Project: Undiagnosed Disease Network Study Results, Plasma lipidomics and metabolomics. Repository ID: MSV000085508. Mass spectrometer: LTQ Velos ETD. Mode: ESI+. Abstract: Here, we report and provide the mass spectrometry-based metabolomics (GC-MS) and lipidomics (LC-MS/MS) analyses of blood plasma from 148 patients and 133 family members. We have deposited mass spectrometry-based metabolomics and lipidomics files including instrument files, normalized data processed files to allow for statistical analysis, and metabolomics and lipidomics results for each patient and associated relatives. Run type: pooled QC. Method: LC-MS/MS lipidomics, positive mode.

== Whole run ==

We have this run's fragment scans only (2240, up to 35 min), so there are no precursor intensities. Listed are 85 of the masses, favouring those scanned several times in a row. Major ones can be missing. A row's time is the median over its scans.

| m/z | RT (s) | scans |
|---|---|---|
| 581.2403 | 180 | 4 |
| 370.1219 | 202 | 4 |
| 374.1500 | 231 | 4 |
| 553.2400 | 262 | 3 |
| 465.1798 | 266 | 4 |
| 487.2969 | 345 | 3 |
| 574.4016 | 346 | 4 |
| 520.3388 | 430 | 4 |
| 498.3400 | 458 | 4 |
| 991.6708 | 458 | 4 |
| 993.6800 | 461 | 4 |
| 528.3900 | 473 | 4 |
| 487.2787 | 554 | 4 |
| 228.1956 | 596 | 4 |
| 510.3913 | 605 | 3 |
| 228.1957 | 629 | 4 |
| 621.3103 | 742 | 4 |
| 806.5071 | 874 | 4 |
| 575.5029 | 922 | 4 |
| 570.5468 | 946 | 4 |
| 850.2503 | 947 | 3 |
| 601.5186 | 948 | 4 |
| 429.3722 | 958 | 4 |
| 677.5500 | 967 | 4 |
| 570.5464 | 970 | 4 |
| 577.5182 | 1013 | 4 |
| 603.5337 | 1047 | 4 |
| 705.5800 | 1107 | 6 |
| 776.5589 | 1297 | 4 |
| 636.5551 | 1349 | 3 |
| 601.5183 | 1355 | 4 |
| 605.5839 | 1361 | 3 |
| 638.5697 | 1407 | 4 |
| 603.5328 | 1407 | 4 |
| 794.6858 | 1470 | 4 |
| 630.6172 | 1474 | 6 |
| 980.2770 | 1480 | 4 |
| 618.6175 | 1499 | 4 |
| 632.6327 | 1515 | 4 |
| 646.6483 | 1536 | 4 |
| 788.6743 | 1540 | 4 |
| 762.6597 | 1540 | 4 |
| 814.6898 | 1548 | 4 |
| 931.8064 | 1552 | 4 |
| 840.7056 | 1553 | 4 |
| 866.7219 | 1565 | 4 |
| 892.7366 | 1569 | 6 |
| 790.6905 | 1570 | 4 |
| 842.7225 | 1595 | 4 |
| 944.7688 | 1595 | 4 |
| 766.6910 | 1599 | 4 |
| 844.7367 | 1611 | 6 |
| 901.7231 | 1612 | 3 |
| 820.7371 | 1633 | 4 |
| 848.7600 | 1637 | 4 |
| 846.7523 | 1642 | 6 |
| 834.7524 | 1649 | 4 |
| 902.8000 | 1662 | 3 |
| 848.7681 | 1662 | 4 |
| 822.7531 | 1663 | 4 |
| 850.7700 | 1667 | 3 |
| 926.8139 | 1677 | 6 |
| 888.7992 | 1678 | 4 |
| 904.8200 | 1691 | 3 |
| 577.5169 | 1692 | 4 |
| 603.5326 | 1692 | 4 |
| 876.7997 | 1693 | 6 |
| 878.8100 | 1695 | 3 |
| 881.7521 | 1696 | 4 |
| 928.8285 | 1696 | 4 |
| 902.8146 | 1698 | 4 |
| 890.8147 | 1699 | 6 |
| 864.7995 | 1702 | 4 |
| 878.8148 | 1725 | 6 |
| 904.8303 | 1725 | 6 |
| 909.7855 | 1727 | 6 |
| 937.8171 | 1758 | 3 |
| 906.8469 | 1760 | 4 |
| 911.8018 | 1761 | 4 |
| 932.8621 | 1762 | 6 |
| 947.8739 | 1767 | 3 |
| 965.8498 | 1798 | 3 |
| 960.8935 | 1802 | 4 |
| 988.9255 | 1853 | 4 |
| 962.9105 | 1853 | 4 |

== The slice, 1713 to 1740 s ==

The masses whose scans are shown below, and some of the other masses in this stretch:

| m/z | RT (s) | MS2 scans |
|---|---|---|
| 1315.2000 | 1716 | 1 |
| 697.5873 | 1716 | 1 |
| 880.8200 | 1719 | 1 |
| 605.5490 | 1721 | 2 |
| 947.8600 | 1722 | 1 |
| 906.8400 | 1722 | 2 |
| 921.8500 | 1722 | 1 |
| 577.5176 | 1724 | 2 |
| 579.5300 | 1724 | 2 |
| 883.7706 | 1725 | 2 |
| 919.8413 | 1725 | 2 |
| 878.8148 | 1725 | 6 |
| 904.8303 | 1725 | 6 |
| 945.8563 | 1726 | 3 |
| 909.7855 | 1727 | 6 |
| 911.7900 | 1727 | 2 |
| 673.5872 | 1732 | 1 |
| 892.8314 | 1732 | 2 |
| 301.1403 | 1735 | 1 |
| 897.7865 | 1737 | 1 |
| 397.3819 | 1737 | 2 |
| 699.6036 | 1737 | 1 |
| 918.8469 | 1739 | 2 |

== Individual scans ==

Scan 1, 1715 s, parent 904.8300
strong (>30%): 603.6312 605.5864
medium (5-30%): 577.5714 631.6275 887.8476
Best ion formula, uncertain: C57H110NO6+. Class: Glycerolipids.
Peaks: m/z 605.5864 C40H77O3+

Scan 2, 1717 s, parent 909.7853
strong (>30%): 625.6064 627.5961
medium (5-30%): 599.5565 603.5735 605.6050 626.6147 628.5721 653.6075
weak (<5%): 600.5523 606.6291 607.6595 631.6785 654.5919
Ion formula C57H106NaO6+; adduct and structure open. A better scan would help confirm this.

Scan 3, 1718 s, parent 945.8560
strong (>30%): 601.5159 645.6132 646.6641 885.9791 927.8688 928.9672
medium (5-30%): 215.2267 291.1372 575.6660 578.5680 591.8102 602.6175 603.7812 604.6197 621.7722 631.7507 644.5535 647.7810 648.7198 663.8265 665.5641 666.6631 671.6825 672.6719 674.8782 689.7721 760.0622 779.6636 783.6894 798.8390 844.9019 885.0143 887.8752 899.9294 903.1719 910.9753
Best ion formula, uncertain: C59H113N2O6+. Another ion of the same compound would help confirm this.

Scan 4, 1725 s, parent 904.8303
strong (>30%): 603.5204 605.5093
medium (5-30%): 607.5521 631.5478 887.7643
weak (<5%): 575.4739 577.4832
Ion formula C57H110NO6+; adduct and structure open. A better scan would help confirm this.

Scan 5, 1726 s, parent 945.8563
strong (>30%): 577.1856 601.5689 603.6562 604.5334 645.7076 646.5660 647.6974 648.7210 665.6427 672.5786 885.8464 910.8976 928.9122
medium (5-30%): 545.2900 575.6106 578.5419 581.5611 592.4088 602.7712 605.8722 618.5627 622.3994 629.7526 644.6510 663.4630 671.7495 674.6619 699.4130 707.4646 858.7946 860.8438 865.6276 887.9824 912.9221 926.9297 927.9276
Best ion formula, uncertain: C59H113N2O6+. Another ion of the same compound would help confirm this.

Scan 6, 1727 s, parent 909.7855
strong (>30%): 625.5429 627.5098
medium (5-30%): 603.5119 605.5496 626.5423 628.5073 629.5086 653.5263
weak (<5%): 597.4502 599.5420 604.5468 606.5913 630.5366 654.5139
Ion formula C57H106NaO6+; adduct and structure open. A better scan would help confirm this.

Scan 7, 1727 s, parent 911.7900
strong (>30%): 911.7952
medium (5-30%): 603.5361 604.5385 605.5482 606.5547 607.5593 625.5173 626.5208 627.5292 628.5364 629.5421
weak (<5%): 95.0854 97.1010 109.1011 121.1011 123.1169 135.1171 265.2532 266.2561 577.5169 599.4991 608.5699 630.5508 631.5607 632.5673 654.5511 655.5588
Best ion formula, uncertain: C57H106NaO6+. What was isolated is the M+2 isotope of that ion.

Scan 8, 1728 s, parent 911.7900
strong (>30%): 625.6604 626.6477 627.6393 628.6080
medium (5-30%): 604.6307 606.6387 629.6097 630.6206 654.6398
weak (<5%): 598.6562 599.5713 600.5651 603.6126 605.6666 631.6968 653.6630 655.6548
Best ion formula, uncertain: C57H106NaO6+. What was isolated is the M+2 isotope of that ion.

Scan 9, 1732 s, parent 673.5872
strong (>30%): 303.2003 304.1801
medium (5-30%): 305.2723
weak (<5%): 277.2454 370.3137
Ion formula C45H78NaO2+; adduct and structure open. A better scan would help confirm this.

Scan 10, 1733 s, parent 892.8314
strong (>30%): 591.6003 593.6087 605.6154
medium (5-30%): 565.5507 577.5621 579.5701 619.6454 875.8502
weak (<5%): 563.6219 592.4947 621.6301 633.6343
Ion formula C56H110NO6+; adduct and structure open. A better scan would help confirm this.

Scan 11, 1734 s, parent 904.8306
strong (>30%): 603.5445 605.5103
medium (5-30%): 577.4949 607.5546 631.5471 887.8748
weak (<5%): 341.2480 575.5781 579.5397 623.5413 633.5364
Ion formula C57H110NO6+; adduct and structure open. A better scan would help confirm this.

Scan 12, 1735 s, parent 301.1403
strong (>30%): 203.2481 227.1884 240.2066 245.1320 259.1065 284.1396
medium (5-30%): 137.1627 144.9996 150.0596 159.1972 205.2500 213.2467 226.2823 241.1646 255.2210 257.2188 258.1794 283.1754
Best ion formula, uncertain: C16H22NaO4+. A better scan would help confirm this.

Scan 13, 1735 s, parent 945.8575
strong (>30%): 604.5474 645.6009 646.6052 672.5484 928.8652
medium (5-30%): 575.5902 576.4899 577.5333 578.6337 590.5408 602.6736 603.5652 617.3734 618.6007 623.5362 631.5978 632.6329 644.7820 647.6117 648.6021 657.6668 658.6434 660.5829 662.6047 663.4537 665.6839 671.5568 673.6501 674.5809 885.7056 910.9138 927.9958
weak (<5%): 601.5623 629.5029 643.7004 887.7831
Best ion formula, uncertain: C59H113N2O6+. Another ion of the same compound would help confirm this.

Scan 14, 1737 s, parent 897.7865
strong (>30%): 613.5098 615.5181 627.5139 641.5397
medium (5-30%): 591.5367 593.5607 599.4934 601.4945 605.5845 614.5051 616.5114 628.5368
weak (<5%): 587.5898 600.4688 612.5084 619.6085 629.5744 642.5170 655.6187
Best ion formula, uncertain: C56H106NaO6+. A better scan would help confirm this.

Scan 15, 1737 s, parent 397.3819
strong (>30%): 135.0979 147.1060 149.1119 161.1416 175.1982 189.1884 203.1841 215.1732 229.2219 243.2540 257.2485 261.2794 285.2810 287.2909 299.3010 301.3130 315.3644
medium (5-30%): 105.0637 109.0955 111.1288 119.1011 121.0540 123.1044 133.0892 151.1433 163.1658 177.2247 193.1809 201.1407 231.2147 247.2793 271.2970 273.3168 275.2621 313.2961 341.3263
Best ion formula, uncertain: C29H49+. A better scan would help confirm this. Much of the strong signal is not assigned to this ion.

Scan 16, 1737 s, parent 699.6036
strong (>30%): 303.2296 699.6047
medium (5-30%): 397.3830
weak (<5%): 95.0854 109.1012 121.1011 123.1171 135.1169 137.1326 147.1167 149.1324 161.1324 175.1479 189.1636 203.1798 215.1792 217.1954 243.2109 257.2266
Likely SE 29:1/18:2, CCCCCC=CCC=CCCCCCCCC(=O)OC1CCC2(C)C(=CCC3C2CCC2(C)C(C(C)CCC(CC)C(C)C)CCC32)C1 or a close isomer (C47H80O2, [M+Na]+).
Peaks: m/z 161.1324 C12H17+; m/z 303.2296 C18H32NaO2+; m/z 397.3830 C29H49+; m/z 699.6047 C47H80NaO2+ precursor

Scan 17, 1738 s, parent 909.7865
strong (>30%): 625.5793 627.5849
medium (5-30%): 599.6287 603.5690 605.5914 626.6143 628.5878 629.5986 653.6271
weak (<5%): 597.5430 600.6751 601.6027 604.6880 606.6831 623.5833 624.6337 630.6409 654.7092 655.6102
Ion formula C57H106NaO6+; adduct and structure open. A better scan would help confirm this.

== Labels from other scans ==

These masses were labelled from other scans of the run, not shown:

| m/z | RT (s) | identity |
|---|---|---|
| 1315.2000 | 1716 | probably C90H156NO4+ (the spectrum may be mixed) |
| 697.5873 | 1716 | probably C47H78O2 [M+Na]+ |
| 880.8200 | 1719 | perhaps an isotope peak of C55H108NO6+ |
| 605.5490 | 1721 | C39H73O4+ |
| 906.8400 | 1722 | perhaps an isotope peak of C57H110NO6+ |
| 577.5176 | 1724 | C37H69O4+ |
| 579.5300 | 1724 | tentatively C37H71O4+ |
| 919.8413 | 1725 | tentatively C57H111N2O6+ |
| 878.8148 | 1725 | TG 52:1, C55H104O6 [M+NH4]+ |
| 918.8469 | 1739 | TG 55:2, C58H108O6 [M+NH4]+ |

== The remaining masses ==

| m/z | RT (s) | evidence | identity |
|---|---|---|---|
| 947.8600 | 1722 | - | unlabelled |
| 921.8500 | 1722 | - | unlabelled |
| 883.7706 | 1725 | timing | probably [M+Na]+ of the molecule that gives 878.8148 (TG 52:1) |
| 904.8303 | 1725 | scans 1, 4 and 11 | tentatively C57H110NO6+ |
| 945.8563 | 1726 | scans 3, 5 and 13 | tentatively C59H113N2O6+ |
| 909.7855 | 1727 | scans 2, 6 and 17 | probably C57H106NaO6+ |
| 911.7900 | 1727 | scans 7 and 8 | perhaps an isotope peak of C57H106NaO6+ |
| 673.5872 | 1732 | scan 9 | probably C45H78NaO2+ |
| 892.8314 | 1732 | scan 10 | probably C56H110NO6+ |
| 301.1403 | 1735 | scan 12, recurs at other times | tentatively C16H22NaO4+ (perhaps background, or a peak's tail) |
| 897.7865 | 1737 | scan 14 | tentatively C56H106NaO6+ |
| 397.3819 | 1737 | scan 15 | tentatively C29H49+ (the spectrum may be mixed) |
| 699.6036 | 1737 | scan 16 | likely SE 29:1/18:2 or an isomer, C47H80O2 [M+Na]+ |

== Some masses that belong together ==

- At 1725 s, 2 masses probably come from one molecule, TG 52:1 (C55H104O6): 878.8148 [M+NH4]+ and 883.7706 [M+Na]+.